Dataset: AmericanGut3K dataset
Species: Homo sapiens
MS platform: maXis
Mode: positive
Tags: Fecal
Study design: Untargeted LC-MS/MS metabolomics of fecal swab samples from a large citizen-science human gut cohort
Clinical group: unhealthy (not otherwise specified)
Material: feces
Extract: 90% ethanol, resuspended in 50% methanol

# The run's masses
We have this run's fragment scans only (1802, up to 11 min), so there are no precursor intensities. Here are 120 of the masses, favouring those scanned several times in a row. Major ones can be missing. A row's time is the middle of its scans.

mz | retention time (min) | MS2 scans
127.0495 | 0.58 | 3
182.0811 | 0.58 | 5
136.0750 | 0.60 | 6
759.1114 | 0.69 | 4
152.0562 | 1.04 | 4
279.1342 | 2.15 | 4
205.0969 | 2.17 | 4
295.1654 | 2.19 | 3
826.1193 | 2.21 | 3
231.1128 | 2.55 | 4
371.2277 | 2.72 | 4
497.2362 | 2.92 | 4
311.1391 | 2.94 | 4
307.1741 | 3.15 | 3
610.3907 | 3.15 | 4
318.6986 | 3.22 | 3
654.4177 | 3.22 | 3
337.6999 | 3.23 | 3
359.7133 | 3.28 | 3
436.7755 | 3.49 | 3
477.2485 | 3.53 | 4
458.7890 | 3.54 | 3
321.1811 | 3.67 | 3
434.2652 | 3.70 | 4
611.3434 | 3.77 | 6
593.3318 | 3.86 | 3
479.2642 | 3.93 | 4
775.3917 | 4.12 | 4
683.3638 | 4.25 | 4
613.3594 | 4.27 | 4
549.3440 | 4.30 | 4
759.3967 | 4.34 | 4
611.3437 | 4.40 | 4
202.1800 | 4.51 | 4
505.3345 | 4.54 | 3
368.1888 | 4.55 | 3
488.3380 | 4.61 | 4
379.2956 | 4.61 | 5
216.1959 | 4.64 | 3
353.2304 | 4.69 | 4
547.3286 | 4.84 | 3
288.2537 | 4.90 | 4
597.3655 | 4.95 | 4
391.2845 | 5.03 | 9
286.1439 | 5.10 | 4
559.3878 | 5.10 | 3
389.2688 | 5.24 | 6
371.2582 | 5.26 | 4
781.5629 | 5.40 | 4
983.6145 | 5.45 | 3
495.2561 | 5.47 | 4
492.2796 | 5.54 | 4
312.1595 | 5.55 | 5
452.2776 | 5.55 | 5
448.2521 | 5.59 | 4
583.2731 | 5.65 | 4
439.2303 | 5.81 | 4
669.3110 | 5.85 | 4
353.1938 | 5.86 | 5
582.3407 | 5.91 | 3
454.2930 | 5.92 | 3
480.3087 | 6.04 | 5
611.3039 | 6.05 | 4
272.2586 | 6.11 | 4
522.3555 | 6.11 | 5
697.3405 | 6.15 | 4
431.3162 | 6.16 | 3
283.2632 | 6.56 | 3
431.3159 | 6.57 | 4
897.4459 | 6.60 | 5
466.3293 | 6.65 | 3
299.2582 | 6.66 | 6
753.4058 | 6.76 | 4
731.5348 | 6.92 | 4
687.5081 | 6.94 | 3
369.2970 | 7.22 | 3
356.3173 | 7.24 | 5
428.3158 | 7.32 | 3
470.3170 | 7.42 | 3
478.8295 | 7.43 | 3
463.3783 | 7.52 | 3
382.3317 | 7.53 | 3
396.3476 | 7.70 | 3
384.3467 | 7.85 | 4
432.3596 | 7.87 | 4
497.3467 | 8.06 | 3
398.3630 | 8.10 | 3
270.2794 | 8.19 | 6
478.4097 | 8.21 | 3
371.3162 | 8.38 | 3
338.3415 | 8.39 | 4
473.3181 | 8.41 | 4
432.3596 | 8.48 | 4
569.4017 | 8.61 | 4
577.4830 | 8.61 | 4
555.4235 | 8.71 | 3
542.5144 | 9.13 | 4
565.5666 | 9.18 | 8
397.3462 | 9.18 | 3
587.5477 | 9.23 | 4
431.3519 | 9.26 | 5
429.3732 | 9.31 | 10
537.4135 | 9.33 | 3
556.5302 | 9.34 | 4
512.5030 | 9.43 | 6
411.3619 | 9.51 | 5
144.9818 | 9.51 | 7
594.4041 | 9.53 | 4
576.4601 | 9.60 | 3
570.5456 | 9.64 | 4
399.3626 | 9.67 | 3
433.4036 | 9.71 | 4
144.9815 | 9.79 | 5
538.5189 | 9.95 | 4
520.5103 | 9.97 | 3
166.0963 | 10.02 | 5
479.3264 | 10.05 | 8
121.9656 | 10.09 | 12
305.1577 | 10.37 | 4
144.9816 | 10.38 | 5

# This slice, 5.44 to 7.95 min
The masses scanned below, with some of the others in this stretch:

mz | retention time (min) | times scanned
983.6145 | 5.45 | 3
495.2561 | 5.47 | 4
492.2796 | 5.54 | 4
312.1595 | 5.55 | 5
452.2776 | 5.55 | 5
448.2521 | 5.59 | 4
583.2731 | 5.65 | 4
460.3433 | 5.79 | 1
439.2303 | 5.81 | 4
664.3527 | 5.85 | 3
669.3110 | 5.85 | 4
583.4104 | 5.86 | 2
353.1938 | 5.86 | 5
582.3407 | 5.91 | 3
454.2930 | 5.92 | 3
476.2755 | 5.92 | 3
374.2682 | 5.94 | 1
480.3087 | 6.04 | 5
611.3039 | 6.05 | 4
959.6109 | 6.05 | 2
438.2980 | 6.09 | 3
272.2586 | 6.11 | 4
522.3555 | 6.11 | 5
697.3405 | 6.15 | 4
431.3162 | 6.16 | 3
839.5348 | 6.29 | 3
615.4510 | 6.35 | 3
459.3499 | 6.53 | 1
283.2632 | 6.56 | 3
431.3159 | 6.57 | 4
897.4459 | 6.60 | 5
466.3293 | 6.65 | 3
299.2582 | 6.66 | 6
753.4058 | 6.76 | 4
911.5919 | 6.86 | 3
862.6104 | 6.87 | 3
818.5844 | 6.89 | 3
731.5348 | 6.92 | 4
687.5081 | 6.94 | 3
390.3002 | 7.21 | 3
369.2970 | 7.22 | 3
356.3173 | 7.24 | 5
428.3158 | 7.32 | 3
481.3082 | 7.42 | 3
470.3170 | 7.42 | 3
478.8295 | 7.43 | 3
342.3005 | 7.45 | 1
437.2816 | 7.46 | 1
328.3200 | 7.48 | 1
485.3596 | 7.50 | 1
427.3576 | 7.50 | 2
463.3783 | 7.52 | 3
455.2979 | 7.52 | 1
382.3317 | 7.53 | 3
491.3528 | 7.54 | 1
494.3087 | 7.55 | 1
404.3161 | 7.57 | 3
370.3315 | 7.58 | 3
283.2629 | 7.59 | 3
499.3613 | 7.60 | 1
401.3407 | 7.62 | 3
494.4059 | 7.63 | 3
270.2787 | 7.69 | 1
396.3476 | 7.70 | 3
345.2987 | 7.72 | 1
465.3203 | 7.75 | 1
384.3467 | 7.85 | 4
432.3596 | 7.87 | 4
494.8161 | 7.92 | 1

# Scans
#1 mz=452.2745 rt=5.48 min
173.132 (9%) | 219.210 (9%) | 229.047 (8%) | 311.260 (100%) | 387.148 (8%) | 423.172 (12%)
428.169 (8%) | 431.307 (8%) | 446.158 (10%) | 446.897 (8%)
Small ions: 173.132 C13H17+.

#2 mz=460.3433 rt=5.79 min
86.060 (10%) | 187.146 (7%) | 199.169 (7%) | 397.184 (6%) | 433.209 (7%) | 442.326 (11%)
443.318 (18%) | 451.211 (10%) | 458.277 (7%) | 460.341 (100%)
Best ion formula, uncertain: C28H46NO4+. A better scan would help confirm this.

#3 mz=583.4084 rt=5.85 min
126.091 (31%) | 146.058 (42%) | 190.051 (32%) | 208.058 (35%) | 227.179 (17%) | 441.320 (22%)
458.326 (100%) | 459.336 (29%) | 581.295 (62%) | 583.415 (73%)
Small ions: 126.091 C7H12NO+.

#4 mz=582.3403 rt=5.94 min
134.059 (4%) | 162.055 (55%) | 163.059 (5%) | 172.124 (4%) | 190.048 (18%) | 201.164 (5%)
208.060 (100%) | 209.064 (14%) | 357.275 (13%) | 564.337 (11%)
Ion C27H53NO10P+, likely [M+H]+ of C27H52NO10P; structure open. A better scan would help confirm this.
Peak formulas, by exact mass:
208.060 C10H10NO4+
201.164 C15H21+
190.048 C3H13NO6P+
162.055 C9H8NO2+
Candidates for C27H52NO10P [M+H]+, with the chance of each:
CCCCCCCCCCCCCCCC(=O)OCC(O)COP(=O)(O)OCC(NC(=O)CCCC)C(=O)O, p=0.10
not listed, p=0.90

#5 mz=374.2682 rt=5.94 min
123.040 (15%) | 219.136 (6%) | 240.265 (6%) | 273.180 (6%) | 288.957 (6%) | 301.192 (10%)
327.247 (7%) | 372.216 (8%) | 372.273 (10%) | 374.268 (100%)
Best ion formula, uncertain: C23H36NO3+. A better scan would help confirm this.

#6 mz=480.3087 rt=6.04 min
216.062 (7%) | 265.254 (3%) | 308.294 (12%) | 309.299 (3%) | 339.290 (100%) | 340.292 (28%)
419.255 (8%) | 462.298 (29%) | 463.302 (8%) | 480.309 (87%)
Fragments are those of a lysophosphatidylethanolamine. Mass fits LPE 18:1, C23H46NO7P, as [M+H]+.
Peak formulas, by exact mass:
480.309 precursor
419.255 C21H40O6P+
308.294 C20H38NO+
216.062 C5H15NO6P+

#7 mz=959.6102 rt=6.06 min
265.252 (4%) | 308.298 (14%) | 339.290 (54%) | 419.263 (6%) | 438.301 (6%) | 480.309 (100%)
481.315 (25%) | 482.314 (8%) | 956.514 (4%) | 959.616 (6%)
Comes out with scan 6, and the two masses fit one molecule, C23H46NO7P, as [M+H]+ there and [2M+H]+ here. A weak lead: LPE 18:1, C23H46NO7P, [2M+H]+. Another ion of the same compound would help confirm this.
Peak formulas, by exact mass:
959.616 precursor
480.309 C30H42NO4+
265.252 C18H33O+

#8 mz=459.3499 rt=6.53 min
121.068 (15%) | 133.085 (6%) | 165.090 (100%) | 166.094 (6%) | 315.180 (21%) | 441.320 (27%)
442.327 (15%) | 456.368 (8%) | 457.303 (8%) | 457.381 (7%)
Small ions: 165.090 C10H13O2+, 133.085 C6H13O3+. Formula candidates: C26H51O4S+, score 0.12.

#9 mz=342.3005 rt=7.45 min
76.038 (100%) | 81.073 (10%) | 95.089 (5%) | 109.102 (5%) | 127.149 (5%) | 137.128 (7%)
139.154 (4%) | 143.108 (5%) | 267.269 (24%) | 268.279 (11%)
[M+H]+ of C20H39NO3; a weak lead is N-octadecanoyl-glycine, CCCCCCCCCCCCCCCCCC(=O)NCC(=O)O or something close to it. A better scan would help confirm this.
Peak formulas, by exact mass:
109.102 C8H13+
76.038 C2H6NO2+

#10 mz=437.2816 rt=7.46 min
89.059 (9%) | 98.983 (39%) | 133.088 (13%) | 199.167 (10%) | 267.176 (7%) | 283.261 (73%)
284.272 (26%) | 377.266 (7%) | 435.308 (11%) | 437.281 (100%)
Small ions: 89.059 C4H9O2+.

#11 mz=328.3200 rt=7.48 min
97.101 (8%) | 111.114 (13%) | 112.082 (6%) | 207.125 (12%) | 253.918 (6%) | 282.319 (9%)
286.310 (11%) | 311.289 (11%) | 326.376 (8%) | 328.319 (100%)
Composition C20H42NO2+; not identified further. A better scan would help confirm this.

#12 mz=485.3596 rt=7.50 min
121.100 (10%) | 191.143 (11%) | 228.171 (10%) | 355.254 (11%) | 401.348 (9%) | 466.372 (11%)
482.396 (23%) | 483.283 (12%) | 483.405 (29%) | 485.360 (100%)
Composition C29H50NaO4+; not identified further. Another ion of the same compound would help confirm this.

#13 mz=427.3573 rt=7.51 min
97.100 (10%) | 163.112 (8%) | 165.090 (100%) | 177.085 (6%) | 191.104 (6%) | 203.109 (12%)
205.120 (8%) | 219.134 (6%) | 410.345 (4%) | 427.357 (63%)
Best ion formula, uncertain: C29H47O2+.
Peak formulas, by exact mass:
427.357 precursor
165.090 C10H13O2+
163.112 C11H15O+

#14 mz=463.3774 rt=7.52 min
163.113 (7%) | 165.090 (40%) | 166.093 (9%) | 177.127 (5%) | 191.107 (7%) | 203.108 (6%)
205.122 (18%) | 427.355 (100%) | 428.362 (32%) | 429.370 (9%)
[M+H]+ of C29H50O4; a weak lead is Cc1c(C)c2c(c(C)c1O)CCC(C)(CCCC(C)CCCC(C)(O)CCCC(C)(C)O)O2 or something close to it. Class: Prenol lipids.
Peak formulas, by exact mass:
427.355 C29H47O2+
205.122 C13H17O2+
177.127 C12H17O+
165.090 C10H13O2+
Candidates for C29H50O4 [M+H]+, with the chance of each:
Cc1c(C)c2c(c(C)c1O)CCC(C)(CCCC(C)CCCC(C)(O)CCCC(C)(C)O)O2, p=0.37
CC1=C(C)C(=O)C(CCC(C)(O)CCCC(C)CCCC(C)CCCC(C)(C)O)=C(C)C1=O, p=0.10
Cc1c(C)c2c(c(C)c1O)CCC(C)(CCCC(C)CC(O)CC(C)CCCC(C)(C)O)O2, p=0.09
Cc1c(C)c2c(c(C)c1O)CC(O)C(C)(CCCC(C)CCCC(C)CCCC(C)CO)O2 (in silico), p=0.04
not listed, p=0.40

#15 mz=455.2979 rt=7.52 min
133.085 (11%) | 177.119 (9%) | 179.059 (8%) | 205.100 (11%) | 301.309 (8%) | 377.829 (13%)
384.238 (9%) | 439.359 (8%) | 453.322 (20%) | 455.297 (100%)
Best ion formula, uncertain: C23H44NaO7+. Another ion of the same compound would help confirm this.

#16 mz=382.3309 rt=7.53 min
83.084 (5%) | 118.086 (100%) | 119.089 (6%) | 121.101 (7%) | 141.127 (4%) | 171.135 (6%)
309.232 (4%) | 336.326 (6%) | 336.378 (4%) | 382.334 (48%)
A weak lead: FA 18:1 amide of valine, C23H43NO3, [M+H]+.
Peak formulas, by exact mass:
382.334 precursor
336.326 C22H42NO+
141.127 C9H17O+
121.101 C9H13+
118.086 C5H12NO2+

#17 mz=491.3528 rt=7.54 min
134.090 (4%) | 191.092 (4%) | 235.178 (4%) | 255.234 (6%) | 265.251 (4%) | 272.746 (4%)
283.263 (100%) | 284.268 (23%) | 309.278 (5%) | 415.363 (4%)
Formula candidates: C33H47O3+, score 0.14.

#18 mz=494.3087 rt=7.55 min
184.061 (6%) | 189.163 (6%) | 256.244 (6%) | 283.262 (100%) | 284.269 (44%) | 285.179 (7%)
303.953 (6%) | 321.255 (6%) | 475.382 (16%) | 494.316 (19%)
Best ion formula, uncertain: C25H45NNaO7+. Another ion of the same compound would help confirm this.
Peak formulas, by exact mass:
283.262 C18H35O2+
189.163 C14H21+
184.061 C8H10NO4+

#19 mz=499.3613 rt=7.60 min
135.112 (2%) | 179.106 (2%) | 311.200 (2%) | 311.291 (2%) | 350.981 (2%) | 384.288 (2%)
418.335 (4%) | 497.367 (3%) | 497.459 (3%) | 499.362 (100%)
Best ion formula, uncertain: C26H52NaO7+. Another ion of the same compound would help confirm this.

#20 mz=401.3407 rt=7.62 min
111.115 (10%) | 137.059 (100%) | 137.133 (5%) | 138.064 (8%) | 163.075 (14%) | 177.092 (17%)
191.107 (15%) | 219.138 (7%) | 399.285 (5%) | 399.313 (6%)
Composition C27H45O2+; not identified further. A better scan would help confirm this.
Peak formulas, by exact mass:
219.138 C14H19O2+
191.107 C12H15O2+
163.075 C10H11O2+
137.133 C10H17+
137.059 C8H9O2+
Candidates for C27H44O2 [M+H]+, with the chance of each:
2,8-dimethyl-2-(4,8,12-trimethyltridecyl)chromen-6-ol, Cc1cc(O)cc2c1OC(C)(CCCC(C)CCCC(C)CCCC(C)C)C=C2, p=0.16
CC(=CCCC(C)CCCC1(C)CCc2cc(O)cc(C)c2O1)CCCC(C)C, p=0.09
CC(=CCCC1(C)CCc2cc(O)cc(C)c2O1)CCCC(C)CCCC(C)C, p=0.06
CC(C)=CCCC(C)CCCC(C)CCCC1(C)CCc2cc(O)cc(C)c2O1, p=0.04
not listed, p=0.65

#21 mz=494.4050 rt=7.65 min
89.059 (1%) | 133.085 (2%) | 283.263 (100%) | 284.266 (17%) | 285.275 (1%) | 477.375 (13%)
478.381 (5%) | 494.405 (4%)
Composition C26H56NO7+; not identified further. Much of the strong signal is not assigned to this ion.

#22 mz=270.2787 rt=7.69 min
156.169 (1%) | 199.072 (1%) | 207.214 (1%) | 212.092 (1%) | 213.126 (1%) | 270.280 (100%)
Composition C17H36NO+; not identified further. A better scan would help confirm this.

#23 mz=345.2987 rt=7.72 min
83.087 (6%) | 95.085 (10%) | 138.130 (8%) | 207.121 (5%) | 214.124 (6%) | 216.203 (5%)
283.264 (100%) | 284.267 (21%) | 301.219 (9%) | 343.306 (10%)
Best ion formula, uncertain: C20H41O4+. A better scan would help confirm this.

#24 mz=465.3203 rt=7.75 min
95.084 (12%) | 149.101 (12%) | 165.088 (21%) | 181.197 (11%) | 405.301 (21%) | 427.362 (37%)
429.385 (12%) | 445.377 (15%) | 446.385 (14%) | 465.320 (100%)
Best ion formula, uncertain: C25H46NaO6+. A better scan would help confirm this.

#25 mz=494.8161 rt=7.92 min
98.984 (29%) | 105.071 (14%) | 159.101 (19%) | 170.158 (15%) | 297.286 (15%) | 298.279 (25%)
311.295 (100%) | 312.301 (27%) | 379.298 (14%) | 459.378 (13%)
Small ions: 159.101 C8H15O3+.

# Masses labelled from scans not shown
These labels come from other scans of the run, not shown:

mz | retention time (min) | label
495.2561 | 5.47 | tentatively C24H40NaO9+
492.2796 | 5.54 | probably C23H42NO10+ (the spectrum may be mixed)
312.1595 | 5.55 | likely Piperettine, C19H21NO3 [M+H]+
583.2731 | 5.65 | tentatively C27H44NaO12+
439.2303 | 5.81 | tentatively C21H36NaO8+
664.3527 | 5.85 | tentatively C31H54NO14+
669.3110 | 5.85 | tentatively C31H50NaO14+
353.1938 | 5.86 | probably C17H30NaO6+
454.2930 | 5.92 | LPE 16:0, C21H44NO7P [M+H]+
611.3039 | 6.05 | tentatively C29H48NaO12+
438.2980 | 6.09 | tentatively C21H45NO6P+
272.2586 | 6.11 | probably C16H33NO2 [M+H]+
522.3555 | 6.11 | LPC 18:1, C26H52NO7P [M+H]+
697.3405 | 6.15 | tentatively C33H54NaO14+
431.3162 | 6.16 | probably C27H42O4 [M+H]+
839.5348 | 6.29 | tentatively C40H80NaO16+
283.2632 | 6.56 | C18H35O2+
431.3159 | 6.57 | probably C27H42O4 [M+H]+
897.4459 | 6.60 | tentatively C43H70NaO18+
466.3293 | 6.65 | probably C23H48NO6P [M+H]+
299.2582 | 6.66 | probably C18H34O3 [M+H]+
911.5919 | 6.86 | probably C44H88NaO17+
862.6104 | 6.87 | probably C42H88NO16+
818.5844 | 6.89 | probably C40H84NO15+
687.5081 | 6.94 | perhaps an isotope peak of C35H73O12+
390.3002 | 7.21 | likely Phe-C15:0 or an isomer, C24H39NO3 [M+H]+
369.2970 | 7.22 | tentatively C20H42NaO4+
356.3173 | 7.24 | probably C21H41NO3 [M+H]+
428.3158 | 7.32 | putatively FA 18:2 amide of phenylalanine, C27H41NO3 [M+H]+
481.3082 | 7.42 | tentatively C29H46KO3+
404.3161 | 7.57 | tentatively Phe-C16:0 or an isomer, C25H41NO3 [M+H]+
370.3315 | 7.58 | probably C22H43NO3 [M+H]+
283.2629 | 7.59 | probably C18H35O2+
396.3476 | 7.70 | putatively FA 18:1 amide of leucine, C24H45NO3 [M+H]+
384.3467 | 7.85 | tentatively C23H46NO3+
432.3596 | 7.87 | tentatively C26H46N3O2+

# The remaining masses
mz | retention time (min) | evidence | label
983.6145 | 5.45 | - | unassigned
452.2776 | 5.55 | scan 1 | unassigned
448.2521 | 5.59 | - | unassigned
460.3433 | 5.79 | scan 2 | tentatively C28H46NO4+
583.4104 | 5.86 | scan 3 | unassigned
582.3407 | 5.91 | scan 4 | probably C27H52NO10P [M+H]+
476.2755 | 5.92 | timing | probably [M+Na]+ of the molecule that gives 454.2930 (LPE 16:0)
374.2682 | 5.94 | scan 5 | tentatively C23H36NO3+
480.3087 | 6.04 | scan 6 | LPE 18:1, C23H46NO7P [M+H]+
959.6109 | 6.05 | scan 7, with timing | probably [2M+H]+ of the molecule that gives 480.3087 (LPE 18:1)
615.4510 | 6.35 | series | probably a PEG-type polymer or detergent, one of a series with steps of C2H4O
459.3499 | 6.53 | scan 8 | unassigned
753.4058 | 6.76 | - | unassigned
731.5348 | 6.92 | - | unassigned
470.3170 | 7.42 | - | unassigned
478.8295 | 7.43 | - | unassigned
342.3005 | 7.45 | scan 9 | tentatively N-octadecanoyl-glycine or an isomer, C20H39NO3 [M+H]+
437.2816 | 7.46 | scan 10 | unassigned
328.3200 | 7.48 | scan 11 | probably C20H42NO2+
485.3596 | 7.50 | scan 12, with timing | probably [M+Na]+ of the molecule that gives 463.3783 (C29H50O4)
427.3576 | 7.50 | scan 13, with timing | probably [M+H-2H2O]+ of the molecule that gives 463.3783 (C29H50O4)
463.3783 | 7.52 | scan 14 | tentatively Cc1c(C)c2c(c(C)c1O)CCC(C)(CCCC(C)CCCC(C)(O)CCCC(C)(C)O)O2 or an isomer, C29H50O4 [M+H]+
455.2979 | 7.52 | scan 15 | tentatively C23H44NaO7+
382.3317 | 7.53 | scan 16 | tentatively FA 18:1 amide of valine, C23H43NO3 [M+H]+
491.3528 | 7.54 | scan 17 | unassigned
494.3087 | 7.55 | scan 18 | tentatively C25H45NNaO7+
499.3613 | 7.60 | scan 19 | tentatively C26H52NaO7+
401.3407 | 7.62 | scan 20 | probably C27H45O2+
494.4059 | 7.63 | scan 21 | probably C26H56NO7+ (the spectrum may be mixed)
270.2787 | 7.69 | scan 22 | probably C17H36NO+
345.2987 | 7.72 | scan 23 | tentatively C20H41O4+
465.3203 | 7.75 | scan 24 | tentatively C25H46NaO6+
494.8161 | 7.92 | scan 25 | unassigned

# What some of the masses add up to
- At 5.92 min, 2 masses probably come from one molecule, LPE 16:0 (C21H44NO7P): 454.2930 [M+H]+ and 476.2755 [M+Na]+.
- At 6.04 min, 2 masses probably come from one molecule, LPE 18:1 (C23H46NO7P): 480.3087 [M+H]+ and 959.6109 [2M+H]+.
- At 7.52 min, 3 masses probably come from one molecule, tentatively Cc1c(C)c2c(c(C)c1O)CCC(C)(CCCC(C)CCCC(C)(O)CCCC(C)(C)O)O2 or an isomer (C29H50O4): 463.3783 [M+H]+, 485.3596 [M+Na]+ and 427.3576 [M+H-2H2O]+.